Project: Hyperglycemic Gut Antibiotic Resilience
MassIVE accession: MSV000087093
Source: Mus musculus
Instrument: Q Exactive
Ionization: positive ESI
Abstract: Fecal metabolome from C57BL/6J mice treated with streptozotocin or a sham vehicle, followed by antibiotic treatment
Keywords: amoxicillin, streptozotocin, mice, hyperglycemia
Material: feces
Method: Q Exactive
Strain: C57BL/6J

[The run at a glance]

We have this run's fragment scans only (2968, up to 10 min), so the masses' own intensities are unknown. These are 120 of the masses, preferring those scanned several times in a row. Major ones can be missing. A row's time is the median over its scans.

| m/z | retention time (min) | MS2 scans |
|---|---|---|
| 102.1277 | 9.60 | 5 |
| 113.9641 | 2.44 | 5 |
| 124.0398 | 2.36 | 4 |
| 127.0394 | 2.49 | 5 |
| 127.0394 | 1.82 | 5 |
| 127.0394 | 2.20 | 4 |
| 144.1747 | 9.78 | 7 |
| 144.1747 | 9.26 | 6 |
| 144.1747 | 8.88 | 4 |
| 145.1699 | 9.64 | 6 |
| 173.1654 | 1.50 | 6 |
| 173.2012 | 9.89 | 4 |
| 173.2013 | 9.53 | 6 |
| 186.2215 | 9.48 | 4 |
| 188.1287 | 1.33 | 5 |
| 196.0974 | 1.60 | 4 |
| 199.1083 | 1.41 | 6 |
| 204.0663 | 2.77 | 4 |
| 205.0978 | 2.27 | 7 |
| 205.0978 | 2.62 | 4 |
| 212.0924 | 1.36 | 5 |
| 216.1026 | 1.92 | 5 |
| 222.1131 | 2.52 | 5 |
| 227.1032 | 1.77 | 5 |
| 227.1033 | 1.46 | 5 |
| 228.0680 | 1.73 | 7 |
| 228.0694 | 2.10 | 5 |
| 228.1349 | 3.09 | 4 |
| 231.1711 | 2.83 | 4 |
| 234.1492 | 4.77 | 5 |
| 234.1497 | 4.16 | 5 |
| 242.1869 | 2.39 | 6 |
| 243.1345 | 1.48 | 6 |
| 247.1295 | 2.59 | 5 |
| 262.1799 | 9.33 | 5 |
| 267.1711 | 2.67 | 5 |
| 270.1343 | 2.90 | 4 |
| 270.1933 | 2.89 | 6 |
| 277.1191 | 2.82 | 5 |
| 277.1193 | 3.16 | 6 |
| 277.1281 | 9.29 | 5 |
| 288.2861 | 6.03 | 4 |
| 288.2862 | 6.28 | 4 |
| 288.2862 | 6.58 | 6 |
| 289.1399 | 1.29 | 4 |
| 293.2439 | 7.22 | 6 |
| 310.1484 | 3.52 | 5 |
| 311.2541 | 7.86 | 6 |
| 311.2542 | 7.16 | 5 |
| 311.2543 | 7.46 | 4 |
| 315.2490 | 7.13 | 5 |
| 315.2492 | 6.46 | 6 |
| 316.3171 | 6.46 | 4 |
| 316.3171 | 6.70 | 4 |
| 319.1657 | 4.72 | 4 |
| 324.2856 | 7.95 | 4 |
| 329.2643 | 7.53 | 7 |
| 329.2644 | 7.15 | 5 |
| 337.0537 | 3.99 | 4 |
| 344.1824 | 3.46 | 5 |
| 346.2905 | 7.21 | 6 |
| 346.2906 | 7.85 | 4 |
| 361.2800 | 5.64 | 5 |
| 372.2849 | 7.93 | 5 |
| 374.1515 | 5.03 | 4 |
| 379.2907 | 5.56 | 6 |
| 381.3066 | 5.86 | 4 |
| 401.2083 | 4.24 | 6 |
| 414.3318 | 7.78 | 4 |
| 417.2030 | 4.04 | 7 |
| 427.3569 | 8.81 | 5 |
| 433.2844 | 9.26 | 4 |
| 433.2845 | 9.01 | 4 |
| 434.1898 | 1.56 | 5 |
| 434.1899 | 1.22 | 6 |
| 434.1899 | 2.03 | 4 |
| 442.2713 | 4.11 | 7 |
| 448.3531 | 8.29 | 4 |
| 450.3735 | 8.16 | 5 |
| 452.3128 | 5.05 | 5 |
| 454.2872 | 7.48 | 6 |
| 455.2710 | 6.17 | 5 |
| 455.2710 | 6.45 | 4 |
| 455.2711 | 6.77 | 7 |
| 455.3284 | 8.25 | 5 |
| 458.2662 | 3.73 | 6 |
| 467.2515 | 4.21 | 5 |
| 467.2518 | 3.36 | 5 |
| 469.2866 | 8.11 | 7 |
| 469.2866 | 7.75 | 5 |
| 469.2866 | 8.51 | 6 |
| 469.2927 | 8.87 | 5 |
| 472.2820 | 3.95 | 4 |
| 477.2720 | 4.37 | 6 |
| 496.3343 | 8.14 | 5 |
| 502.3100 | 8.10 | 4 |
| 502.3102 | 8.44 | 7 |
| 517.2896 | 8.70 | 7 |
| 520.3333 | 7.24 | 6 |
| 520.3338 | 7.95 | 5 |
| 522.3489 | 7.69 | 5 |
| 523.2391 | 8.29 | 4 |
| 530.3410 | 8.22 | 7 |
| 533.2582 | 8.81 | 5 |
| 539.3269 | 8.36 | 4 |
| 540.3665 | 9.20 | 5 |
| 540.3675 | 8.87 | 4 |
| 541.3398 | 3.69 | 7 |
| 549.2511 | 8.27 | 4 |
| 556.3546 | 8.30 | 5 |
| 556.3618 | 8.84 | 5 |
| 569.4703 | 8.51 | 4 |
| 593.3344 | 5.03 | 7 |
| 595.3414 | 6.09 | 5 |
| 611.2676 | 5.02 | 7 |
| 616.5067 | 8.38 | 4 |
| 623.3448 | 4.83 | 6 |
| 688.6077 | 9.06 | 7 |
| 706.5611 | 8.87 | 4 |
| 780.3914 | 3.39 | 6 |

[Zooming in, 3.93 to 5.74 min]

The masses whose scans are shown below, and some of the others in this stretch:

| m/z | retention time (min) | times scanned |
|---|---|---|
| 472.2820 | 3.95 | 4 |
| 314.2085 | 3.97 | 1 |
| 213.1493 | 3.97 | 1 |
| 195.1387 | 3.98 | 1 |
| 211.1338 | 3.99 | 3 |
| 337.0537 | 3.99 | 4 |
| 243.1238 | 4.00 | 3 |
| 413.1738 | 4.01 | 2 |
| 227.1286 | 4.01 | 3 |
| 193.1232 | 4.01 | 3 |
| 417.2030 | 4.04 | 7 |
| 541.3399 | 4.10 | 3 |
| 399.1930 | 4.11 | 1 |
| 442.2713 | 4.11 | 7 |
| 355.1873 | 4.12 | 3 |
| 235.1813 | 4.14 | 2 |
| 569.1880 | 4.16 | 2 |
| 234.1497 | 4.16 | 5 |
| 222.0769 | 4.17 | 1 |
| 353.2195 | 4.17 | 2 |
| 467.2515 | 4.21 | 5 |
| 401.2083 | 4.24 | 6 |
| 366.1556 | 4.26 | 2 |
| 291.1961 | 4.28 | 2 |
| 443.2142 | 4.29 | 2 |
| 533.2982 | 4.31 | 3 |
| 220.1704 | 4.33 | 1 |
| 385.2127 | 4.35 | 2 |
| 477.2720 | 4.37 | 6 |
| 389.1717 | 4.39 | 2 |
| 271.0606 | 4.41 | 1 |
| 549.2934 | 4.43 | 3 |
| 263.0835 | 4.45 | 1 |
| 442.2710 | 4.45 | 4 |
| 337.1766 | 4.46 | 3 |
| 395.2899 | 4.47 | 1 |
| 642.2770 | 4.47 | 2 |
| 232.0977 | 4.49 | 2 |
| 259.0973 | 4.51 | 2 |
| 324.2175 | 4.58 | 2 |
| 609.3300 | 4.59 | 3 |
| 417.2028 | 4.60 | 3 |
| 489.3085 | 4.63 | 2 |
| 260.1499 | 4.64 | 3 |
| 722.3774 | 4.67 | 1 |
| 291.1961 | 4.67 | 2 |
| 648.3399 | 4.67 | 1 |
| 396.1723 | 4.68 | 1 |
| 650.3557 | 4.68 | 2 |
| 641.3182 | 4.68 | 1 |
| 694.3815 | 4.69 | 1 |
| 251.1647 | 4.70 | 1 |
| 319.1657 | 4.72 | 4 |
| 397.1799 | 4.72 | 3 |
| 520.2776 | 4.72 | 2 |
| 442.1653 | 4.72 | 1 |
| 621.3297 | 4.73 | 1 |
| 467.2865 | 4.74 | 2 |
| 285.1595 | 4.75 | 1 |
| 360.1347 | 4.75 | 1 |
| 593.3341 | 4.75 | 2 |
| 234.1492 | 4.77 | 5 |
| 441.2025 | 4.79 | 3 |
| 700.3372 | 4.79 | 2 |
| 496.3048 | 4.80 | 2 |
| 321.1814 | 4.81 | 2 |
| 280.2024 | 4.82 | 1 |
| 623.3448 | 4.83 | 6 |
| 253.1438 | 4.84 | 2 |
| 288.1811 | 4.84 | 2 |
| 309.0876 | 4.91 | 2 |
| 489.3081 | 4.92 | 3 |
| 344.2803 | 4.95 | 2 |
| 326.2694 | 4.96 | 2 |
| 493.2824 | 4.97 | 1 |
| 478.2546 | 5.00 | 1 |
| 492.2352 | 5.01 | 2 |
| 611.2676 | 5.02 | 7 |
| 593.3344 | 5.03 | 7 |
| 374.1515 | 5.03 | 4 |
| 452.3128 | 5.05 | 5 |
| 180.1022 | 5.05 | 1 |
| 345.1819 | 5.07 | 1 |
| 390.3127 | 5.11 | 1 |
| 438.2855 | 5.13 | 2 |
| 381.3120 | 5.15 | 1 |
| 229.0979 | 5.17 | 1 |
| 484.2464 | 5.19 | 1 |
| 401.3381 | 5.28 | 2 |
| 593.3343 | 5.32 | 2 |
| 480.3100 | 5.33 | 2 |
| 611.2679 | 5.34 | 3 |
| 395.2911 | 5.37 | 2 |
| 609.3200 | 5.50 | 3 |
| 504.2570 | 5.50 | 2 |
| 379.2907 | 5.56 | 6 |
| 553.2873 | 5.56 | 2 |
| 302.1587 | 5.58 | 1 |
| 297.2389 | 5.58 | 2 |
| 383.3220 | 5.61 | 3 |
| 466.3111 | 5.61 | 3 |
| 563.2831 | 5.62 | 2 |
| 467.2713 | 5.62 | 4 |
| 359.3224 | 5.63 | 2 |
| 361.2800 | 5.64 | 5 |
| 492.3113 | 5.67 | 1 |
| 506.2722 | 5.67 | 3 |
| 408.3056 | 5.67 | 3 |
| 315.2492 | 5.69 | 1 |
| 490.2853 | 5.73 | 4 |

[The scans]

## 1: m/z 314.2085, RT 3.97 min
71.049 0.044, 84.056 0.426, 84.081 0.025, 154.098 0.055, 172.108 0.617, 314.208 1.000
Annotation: Likely formula C15H27N3O4 ([M+H]+, ion C15H28N3O4+).
Structure candidates for C15H27N3O4 [M+H]+, most likely first:
- CC(C)=CCCC(C(=O)O)C1CN(CC(O)CCO)C(=N)N1, p=45%
- CC(C)CC1CC(C(=O)O)C2CN(CC(O)CCO)C(=N)N12 (in silico), p=3%
- something else, p=52%
Peak assignments:
- 314.208 C15H28N3O4+ (precursor)
- 172.108 C7H14N3O2+
- 154.098 C7H12N3O+
- 84.081 C5H10N+
- 84.056 C3H6N3+
- 71.049 C4H7O+

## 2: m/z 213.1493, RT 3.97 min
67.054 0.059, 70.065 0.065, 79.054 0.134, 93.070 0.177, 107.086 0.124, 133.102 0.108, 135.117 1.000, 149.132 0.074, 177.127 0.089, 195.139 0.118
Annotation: Ion formula C12H21O3+; adduct and structure open.
Peak assignments:
- 195.139 C12H19O2+
- 177.127 C12H17O+
- 149.132 C11H17+
- 135.117 C10H15+
- 133.102 C10H13+
- 107.086 C8H11+
- 93.070 C7H9+
- 79.054 C6H7+
- 67.054 C5H7+

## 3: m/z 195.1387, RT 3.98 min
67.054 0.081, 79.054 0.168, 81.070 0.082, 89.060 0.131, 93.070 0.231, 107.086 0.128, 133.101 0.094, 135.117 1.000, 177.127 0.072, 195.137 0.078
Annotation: Ion formula C12H19O2+; adduct and structure open.
Peak assignments:
- 195.137 C12H19O2+ (precursor)
- 177.127 C12H17O+
- 135.117 C10H15+
- 133.101 C10H13+
- 107.086 C8H11+
- 93.070 C7H9+
- 81.070 C6H9+
- 79.054 C6H7+
- 67.054 C5H7+

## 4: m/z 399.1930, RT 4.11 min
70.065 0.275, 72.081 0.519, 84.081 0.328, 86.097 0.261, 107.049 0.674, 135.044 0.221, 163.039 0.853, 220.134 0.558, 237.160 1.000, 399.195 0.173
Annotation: Likely formula C22H26N2O5 ([M+H]+, ion C22H27N2O5+).
Structure candidates for C22H26N2O5 [M+H]+, most likely first:
- O=C(C=Cc1ccc(O)c(O)c1)NCCCCNC(=O)CCc1ccc(O)cc1 (in silico), p=22%
- something else, p=78%
Peak assignments:
- 399.195 C22H27N2O5+ (precursor)
- 237.160 C13H21N2O2+
- 220.134 C13H18NO2+
- 163.039 C9H7O3+
- 135.044 C8H7O2+
- 107.049 C7H7O+
- 86.097 C5H12N+
- 84.081 C5H10N+
- 72.081 C4H10N+
- 70.065 C4H8N+

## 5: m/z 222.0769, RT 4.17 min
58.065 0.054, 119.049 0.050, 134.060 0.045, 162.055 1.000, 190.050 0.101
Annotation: Best ion formula, uncertain: C11H12NO4+.
Structure candidates for C11H11NO4 [M+H]+, most likely first:
- Methyl 5-hydroxyoxindole-3-acetate, COC(=O)CC1C(=O)Nc2ccc(O)cc21, p=12%
- something else, p=88%
Peak assignments:
- 190.050 C10H8NO3+
- 162.055 C9H8NO2+
- 134.060 C8H8NO+
- 119.049 C8H7O+
- 58.065 C3H8N+

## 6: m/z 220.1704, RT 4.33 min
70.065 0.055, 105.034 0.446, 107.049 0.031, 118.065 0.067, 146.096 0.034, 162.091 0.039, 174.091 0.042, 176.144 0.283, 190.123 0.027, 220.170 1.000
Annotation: Likely formula C14H21NO ([M+H]+, ion C14H22NO+).
Peak assignments:
- 220.170 C14H22NO+ (precursor)
- 190.123 C12H16NO+
- 176.144 C12H18N+
- 162.091 C10H12NO+
- 146.096 C10H12N+
- 118.065 C8H8N+
- 107.049 C7H7O+
- 105.034 C7H5O+
- 70.065 C4H8N+

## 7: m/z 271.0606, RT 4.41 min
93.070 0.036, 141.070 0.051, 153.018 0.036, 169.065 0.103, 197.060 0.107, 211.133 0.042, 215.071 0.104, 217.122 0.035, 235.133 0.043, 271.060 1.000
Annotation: The ion is best explained as C15H11O5+.
Peak assignments:
- 271.060 C15H11O5+ (precursor)
- 215.071 C13H11O3+
- 197.060 C13H9O2+
- 169.065 C12H9O+
- 153.018 C7H5O4+
- 141.070 C11H9+

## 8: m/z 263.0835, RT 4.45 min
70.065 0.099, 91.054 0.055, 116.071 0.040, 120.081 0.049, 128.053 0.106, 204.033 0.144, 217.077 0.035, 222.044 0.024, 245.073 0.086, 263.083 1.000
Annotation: Likely formula C13H11FN2O3 ([M+H]+, ion C13H12FN2O3+).
Structure candidates for C13H11FN2O3 [M+H]+, most likely first:
- Nc1cc2c(cc1F)c(=O)c(C(=O)O)cn2C1CC1, p=35%
- something else, p=65%
Peak assignments:
- 263.083 C13H12FN2O3+ (precursor)
- 245.073 C13H10FN2O2+
- 222.044 C10H7FN2O3+•
- 217.077 C12H10FN2O+
- 204.033 C10H5FN2O2+•
- 120.081 C8H10N+
- 91.054 C7H7+
- 70.065 C4H8N+

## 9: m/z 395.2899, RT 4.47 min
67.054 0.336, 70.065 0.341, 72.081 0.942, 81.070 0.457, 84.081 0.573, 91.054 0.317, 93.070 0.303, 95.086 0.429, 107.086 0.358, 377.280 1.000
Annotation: Formula candidates: C22H39N2O4+, score 0.87. If right, neutral C22H38N2O4, [M+H]+. Assuming C22H39N2O4+: peaks explained: 377.280 C22H37N2O3+, 107.086 C8H11+, 95.086 C7H11+, 93.070 C7H9+, 91.054 C7H7+, 84.081 C5H10N+, 81.070 C6H9+, 72.081 C4H10N+, 70.065 C4H8N+, 67.054 C5H7+.

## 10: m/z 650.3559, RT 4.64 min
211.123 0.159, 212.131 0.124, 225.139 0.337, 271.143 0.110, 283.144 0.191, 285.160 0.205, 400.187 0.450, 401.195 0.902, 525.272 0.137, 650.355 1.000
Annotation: Best ion formula, uncertain: C35H48N5O7+.
Peak assignments:
- 650.355 C35H48N5O7+ (precursor)
- 525.272 C28H37N4O6+
- 400.187 C21H26N3O5+
- 285.160 C17H21N2O2+
- 283.144 C17H19N2O2+
- 225.139 C15H17N2+
- 212.131 C14H16N2+•
- 211.123 C14H15N2+

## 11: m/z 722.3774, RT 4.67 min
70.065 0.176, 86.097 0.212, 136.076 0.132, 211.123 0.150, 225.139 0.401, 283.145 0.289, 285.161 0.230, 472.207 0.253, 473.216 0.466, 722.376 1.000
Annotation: By mass alone: 136.076 C8H10NO+, 86.097 C5H12N+, 70.065 C4H8N+. Commonly read as 136.076 (tyrosine immonium), 86.097 (leucine or isoleucine immonium), 70.065 (proline immonium), though other structures fit.

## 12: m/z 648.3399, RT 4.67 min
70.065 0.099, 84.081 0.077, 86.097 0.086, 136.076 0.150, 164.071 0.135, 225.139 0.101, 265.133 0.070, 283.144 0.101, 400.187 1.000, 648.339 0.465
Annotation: By mass alone: 136.076 C8H10NO+, 86.097 C5H12N+, 84.081 C5H10N+, 70.065 C4H8N+. Commonly read as 136.076 (tyrosine immonium), though other structures fit.

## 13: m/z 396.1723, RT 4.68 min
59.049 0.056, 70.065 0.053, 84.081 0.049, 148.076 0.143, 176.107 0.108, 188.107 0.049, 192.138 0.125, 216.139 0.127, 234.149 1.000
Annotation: Formula candidates: C25H22N3O2+, score 0.37; C24H27ClNO2+, score 0.11. By mass alone: 70.065 C4H8N+, 59.049 C3H7O+.

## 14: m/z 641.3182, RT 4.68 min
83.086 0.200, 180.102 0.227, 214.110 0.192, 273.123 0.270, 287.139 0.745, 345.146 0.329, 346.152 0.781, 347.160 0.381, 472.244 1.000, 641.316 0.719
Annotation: By mass alone: 83.086 C6H11+.

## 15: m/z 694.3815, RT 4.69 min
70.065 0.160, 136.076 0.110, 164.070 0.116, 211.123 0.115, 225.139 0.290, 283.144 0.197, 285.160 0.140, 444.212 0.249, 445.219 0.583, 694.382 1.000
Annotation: By mass alone: 70.065 C4H8N+. Commonly read as 70.065 (proline immonium), though other structures fit.

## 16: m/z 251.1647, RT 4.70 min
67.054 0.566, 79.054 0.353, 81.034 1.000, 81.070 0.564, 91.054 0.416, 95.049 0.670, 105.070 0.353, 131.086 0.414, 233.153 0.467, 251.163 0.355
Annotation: Mass differences fit H2O to 233.153. By mass alone: 131.086 C10H11+, 105.070 C8H9+, 95.049 C6H7O+, 91.054 C7H7+, 81.070 C6H9+, 81.034 C5H5O+, 79.054 C6H7+, 67.054 C5H7+. Commonly read as 91.054 (benzyl or tropylium), though other structures fit.

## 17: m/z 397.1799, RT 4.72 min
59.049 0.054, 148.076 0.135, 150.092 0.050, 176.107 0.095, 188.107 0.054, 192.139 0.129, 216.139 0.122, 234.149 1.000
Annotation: Best ion formula, uncertain: C19H29N2O5S+.
Peak assignments:
- 234.149 C14H20NO2+
- 216.139 C14H18NO+
- 192.139 C12H18NO+
- 188.107 C12H14NO+
- 176.107 C11H14NO+
- 150.092 C9H12NO+
- 148.076 C9H10NO+
- 59.049 C3H7O+

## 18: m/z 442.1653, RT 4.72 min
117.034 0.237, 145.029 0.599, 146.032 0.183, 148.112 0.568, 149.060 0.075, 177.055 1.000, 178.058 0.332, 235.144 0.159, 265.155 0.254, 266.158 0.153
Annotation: Formula candidates: C19H28N3O7S+, score 0.40. By mass alone: 148.112 C10H14N+.

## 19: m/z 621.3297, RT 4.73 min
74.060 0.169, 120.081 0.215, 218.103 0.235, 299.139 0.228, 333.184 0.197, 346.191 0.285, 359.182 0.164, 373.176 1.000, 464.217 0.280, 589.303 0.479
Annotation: Likely formula C34H44N4O7 ([M+H]+, ion C34H45N4O7+).
Structure candidates for C34H44N4O7 [M+H]+, most likely first:
- CCC1=C(C)C(Cc2[nH]c(C=C3N=C(C=C4NC(=O)C(C)C4C(C)OC)C(C)=C3CCC(=O)O)c(CCC(=O)O)c2C)NC1=O (in silico), p=8%
- CCC1=C(C)C(=O)NC1Cc1[nH]c(C=C2N=C(C=C3NC(=O)C(C)C3C(C)OC)C(C)=C2CCC(=O)O)c(CCC(=O)O)c1C (in silico), p=5%
- something else, p=87%
Peak assignments:
- 589.303 C33H41N4O6+
- 464.217 C26H30N3O5+
- 373.176 C20H25N2O5+
- 359.182 C16H27N2O7+
- 346.191 C22H24N3O+
- 299.139 C17H19N2O3+
- 218.103 C9H16NO5+
- 120.081 C8H10N+
- 74.060 C3H8NO+

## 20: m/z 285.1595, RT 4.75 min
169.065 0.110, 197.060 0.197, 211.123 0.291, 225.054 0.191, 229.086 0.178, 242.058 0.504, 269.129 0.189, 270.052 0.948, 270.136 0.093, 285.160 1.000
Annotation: Probably not a sample metabolite as such: calcium adduct ion, CaC11H28NO3Na+.

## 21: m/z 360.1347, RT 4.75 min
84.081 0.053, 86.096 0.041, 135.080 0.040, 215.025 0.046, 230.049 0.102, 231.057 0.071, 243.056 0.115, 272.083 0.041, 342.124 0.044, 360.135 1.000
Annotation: Best ion formula, uncertain: C18H19FN3O4+.
Structure candidates for C18H18FN3O4 [M+H]+, most likely first:
- O=CN1CCN(c2cc3c(cc2F)c(=O)c(C(=O)O)cn3C2CC2)CC1, p=10%
- O=C1CCN(c2cc3c(cc2F)c(=O)c(C(=O)O)cn3C2CC2)CCN1, p=7%
- CN1CCN(c2cc3c(cc2F)c(=O)c(C(=O)O)cn3C2CC2)CC1=O, p=5%
- something else, p=78%
Peak assignments:
- 360.135 C18H19FN3O4+ (precursor)
- 342.124 C18H17FN3O3+
- 231.057 C12H8FN2O2+
- 135.080 C9H11O+
- 86.096 C5H12N+
- 84.081 C5H10N+

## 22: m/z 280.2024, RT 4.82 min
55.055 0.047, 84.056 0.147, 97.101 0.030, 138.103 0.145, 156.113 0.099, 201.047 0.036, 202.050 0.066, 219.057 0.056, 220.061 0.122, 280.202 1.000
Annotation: By mass alone: 156.113 C7H14N3O+, 138.103 C7H12N3+, 97.101 C7H13+, 84.056 C3H6N3+, 55.055 C4H7+.

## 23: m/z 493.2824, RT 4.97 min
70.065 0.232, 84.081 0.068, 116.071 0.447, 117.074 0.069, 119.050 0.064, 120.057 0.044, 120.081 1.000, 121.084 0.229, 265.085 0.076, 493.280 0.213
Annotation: Best ion formula, uncertain: C28H37N4O4+. This spectrum alone may not be enough to confirm it.
Structure candidates for C28H36N4O4 [M+H]+, most likely first:
- O=C1C2c3cc(ccc3OC2c2ccc(O)cc2)C2CC(O)=NCCCN1CCCCNCCCN2, p=27%
- O=C1CC2NCCCNCCCCN(CCCN1)C(=O)C=Cc1ccc(O)c(c1)Oc1ccc2cc1, p=4%
- something else, p=69%
Peak assignments:
- 493.280 C28H37N4O4+ (precursor)
- 120.081 C8H10N+
- 119.050 C8H7O+
- 116.071 C5H10NO2+
- 84.081 C5H10N+
- 70.065 C4H8N+

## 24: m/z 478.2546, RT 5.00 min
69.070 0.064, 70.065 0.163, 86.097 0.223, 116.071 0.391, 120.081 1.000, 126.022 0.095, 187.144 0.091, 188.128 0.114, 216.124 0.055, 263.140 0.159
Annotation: Likely formula C24H35N3O7 ([M+H]+, ion C24H36N3O7+).
Peak assignments:
- 263.140 C14H19N2O3+
- 216.124 C10H18NO4+
- 188.128 C9H18NO3+
- 187.144 C9H19N2O2+
- 120.081 C8H10N+
- 116.071 C5H10NO2+
- 86.097 C5H12N+
- 70.065 C4H8N+
- 69.070 C5H9+

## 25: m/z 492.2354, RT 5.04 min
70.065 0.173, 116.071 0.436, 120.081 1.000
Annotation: Ion formula C24H34N3O8+; adduct and structure open.
Peak assignments:
- 120.081 C8H10N+
- 116.071 C5H10NO2+
- 70.065 C4H8N+

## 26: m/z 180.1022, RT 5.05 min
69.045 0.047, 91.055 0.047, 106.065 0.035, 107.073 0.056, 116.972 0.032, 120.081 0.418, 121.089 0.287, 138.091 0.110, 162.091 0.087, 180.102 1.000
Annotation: Ion formula C10H14NO2+; adduct and structure open. Possibly formed in the source.
Peak assignments:
- 180.102 C10H14NO2+ (precursor)
- 162.091 C10H12NO+
- 138.091 C8H12NO+
- 121.089 C8H11N+•
- 120.081 C8H10N+
- 107.073 C7H9N+•
- 106.065 C7H8N+
- 91.055 C7H7+

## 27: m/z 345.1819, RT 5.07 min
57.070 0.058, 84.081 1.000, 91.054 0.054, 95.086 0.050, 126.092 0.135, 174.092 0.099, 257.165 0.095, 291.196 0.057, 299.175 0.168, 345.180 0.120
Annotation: Best ion formula, uncertain: C19H25N2O4+.
Peak assignments:
- 345.180 C19H25N2O4+ (precursor)
- 299.175 C18H23N2O2+
- 257.165 C16H21N2O+
- 174.092 C11H12NO+
- 126.092 C7H12NO+
- 95.086 C7H11+
- 91.054 C7H7+
- 84.081 C5H10N+
- 57.070 C4H9+

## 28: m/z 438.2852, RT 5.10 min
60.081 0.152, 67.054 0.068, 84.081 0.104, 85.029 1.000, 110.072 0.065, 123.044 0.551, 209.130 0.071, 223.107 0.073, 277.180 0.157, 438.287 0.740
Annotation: Level 3: CAR 17:4;O2 | C24H39NO6 | [M+H]+.
Peak assignments:
- 438.287 C24H40NO6+ (precursor)
- 277.180 C17H25O3+
- 123.044 C7H7O2+
- 85.029 C4H5O2+
- 84.081 C5H10N+
- 67.054 C5H7+
- 60.081 C3H10N+

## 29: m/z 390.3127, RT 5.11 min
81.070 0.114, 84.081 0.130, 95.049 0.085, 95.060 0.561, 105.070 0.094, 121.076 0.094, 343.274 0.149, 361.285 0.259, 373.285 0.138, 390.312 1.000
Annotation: Ion formula C23H40N3O2+; adduct and structure open.
Peak assignments:
- 390.312 C23H40N3O2+ (precursor)
- 373.285 C23H37N2O2+
- 361.285 C22H37N2O2+
- 343.274 C22H35N2O+
- 121.076 C7H9N2+
- 105.070 C8H9+
- 95.060 C5H7N2+
- 95.049 C6H7O+
- 84.081 C5H10N+
- 81.070 C6H9+

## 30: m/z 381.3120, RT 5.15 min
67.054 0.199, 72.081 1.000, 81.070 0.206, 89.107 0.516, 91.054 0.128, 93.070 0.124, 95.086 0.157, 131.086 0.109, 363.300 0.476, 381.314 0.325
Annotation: Likely formula C22H40N2O3 ([M+H]+, ion C22H41N2O3+).
Structure candidates for C22H40N2O3 [M+H]+, most likely first:
- CCCCCC(O)C=CC1CCC(=O)C1CCCCC(=O)NCCCCN (in silico), p=11%
- something else, p=89%
Peak assignments:
- 381.314 C22H41N2O3+ (precursor)
- 363.300 C22H39N2O2+
- 131.086 C10H11+
- 95.086 C7H11+
- 93.070 C7H9+
- 91.054 C7H7+
- 89.107 C4H13N2+
- 81.070 C6H9+
- 72.081 C4H10N+
- 67.054 C5H7+

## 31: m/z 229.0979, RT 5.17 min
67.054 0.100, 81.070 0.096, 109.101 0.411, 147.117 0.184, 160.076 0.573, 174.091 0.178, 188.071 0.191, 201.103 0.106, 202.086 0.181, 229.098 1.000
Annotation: Ion formula C13H13N2O2+; adduct and structure open.
Peak assignments:
- 229.098 C13H13N2O2+ (precursor)
- 202.086 C12H12NO2+
- 201.103 C12H13N2O+
- 188.071 C11H10NO2+
- 174.091 C11H12NO+
- 160.076 C10H10NO+
- 81.070 C6H9+
- 67.054 C5H7+

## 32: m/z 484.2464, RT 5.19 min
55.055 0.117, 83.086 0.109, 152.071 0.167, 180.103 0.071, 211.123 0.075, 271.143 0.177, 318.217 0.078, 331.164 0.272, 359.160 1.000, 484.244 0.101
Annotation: Likely formula C26H33N3O6 ([M+H]+, ion C26H34N3O6+).
Peak assignments:
- 484.244 C26H34N3O6+ (precursor)
- 359.160 C19H23N2O5+
- 318.217 C18H28N3O2+
- 271.143 C13H21NO5+•
- 211.123 C14H15N2+
- 180.103 C10H14NO2+
- 152.071 C8H10NO2+
- 83.086 C6H11+
- 55.055 C4H7+

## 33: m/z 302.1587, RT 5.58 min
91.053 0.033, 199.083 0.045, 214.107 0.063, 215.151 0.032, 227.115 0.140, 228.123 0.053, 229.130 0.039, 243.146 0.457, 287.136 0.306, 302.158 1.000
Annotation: Unassigned.

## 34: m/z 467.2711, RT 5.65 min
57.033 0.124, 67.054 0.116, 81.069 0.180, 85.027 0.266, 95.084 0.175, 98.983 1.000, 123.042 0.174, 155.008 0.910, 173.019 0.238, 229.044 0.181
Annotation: By mass alone: 57.033 C3H5O+.

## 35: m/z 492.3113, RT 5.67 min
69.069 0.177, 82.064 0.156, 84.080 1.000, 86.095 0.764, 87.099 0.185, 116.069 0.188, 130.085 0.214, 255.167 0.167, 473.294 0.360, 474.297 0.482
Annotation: Best ion formula, uncertain: C31H42NO4+. This spectrum alone may not be enough to confirm it.

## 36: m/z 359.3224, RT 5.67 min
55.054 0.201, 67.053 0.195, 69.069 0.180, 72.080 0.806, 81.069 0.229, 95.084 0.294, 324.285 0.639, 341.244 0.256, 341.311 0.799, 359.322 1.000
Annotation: Mass differences fit H2O to 341.311, H2O + NH3 to 324.285. By mass alone: 55.054 C4H7+.

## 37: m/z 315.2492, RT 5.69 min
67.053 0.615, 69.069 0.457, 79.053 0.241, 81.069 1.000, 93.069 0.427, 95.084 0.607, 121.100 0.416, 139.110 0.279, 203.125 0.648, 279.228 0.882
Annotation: Mass differences fit 2 H2O to 279.228.

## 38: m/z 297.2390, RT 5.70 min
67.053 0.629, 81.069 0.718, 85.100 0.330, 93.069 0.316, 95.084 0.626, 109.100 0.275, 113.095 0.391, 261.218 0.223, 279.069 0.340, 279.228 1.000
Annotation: Mass differences fit H2O to 279.228, 2 H2O to 261.218.

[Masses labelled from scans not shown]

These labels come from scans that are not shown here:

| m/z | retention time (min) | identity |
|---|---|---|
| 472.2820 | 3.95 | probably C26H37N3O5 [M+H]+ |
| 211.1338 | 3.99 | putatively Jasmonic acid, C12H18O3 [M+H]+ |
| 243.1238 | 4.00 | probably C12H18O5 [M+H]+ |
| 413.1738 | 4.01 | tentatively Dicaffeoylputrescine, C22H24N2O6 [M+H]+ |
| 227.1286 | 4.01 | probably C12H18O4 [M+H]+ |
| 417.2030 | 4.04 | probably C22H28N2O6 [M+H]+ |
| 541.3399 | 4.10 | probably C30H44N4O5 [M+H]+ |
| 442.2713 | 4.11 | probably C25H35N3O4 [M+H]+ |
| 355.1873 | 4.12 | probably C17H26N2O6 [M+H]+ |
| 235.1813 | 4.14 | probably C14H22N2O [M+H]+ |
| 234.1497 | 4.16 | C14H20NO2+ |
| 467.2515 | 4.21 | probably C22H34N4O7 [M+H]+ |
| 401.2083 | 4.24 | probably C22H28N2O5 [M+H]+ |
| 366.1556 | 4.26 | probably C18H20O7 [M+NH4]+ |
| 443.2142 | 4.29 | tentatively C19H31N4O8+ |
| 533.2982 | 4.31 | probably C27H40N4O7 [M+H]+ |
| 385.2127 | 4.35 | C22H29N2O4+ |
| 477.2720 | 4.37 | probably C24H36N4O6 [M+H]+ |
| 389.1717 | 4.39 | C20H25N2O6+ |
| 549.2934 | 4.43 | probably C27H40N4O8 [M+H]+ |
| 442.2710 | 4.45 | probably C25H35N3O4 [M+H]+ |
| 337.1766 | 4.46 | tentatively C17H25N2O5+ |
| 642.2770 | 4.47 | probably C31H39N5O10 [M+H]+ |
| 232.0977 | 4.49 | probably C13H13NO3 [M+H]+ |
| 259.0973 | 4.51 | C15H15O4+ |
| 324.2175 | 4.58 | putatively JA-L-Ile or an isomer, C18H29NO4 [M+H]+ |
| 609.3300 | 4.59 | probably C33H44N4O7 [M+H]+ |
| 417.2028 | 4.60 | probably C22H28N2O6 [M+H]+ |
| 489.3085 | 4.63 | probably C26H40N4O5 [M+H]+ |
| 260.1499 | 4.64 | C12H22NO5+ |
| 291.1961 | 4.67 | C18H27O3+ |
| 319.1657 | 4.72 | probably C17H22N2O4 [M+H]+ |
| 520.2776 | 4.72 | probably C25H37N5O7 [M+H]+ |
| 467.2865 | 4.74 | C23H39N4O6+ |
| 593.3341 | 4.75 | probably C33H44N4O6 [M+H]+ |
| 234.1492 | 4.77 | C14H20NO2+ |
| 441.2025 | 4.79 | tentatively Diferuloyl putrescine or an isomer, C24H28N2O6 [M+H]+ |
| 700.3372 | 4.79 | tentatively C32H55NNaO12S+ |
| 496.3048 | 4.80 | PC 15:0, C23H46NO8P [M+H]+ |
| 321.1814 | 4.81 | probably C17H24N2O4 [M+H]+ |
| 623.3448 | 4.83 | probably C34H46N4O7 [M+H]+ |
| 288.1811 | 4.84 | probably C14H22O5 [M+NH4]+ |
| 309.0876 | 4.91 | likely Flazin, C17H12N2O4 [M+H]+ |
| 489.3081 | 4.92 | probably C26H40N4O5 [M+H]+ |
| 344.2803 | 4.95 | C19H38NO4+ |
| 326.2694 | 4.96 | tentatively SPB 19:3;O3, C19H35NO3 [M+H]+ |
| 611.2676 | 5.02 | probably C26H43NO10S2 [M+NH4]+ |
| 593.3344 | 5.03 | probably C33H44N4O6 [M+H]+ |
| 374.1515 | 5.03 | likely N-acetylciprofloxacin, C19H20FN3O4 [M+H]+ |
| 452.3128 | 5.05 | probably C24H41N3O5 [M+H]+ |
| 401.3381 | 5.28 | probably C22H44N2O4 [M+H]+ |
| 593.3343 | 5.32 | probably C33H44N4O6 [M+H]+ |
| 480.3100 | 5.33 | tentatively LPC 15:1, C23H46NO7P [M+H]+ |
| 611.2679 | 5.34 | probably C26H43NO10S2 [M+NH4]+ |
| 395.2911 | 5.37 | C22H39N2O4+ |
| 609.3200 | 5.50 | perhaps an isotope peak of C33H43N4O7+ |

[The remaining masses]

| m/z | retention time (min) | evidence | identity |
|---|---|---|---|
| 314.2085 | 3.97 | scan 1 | probably C15H27N3O4 [M+H]+ |
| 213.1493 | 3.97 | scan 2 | C12H21O3+ |
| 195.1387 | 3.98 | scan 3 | C12H19O2+ |
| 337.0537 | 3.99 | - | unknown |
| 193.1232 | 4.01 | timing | probably [M+H-H2O]+ of the molecule that gives 211.1338 (putatively Jasmonic acid) |
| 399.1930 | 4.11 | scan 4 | probably C22H26N2O5 [M+H]+ |
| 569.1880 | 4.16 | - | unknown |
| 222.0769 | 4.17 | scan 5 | tentatively C11H12NO4+ |
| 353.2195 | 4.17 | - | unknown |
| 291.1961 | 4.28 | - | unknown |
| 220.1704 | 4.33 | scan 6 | probably C14H21NO [M+H]+ |
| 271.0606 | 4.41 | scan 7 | C15H11O5+ |
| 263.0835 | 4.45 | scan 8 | probably C13H11FN2O3 [M+H]+ |
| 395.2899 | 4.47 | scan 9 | unknown |
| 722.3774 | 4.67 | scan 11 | unknown |
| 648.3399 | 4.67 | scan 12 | unknown |
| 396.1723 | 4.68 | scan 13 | unknown |
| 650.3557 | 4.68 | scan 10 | tentatively C35H48N5O7+ |
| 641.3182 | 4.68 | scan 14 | unknown |
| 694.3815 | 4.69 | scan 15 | unknown |
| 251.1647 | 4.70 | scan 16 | unknown |
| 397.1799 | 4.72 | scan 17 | tentatively C19H29N2O5S+ |
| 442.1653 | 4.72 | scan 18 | unknown |
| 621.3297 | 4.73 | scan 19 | probably C34H44N4O7 [M+H]+ |
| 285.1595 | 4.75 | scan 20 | probably a calcium adduct ion |
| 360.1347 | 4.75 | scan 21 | tentatively C18H19FN3O4+ |
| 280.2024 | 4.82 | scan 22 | unknown |
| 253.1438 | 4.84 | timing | probably [M+H-H2O]+ of the molecule that gives 288.1811 (C14H22O5) |
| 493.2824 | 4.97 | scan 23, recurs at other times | tentatively C28H37N4O4+ (perhaps background, or a peak's tail) |
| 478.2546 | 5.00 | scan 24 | probably C24H35N3O7 [M+H]+ |
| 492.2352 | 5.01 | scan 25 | C24H34N3O8+ |
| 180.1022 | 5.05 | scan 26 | C10H14NO2+ |
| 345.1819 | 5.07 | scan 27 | tentatively C19H25N2O4+ |
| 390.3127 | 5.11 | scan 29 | C23H40N3O2+ |
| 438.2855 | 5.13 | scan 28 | CAR 17:4;O2, C24H39NO6 [M+H]+ |
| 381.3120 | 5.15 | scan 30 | probably C22H40N2O3 [M+H]+ |
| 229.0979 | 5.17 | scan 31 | C13H13N2O2+ |
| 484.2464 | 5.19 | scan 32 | probably C26H33N3O6 [M+H]+ |
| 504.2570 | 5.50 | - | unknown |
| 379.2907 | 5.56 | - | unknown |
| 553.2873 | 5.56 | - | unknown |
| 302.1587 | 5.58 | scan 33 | unknown |
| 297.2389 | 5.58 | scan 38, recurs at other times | unknown (perhaps background, or a peak's tail) |
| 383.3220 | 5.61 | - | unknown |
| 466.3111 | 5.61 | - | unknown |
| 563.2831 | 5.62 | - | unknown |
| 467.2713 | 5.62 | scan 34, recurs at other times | unknown (perhaps background, or a peak's tail) |
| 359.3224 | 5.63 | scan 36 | unknown |
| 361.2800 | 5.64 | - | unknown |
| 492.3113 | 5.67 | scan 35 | tentatively C31H42NO4+ |
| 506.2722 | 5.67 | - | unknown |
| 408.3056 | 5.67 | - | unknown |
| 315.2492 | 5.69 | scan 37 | unknown |
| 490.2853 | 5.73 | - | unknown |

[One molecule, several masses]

- At 3.99 min, 2 masses probably come from one molecule, putatively Jasmonic acid (C12H18O3): 211.1338 [M+H]+ and 193.1232 [M+H-H2O]+.
- At 4.84 min, 2 masses probably come from one molecule, C14H22O5: 288.1811 [M+NH4]+ and 253.1438 [M+H-H2O]+.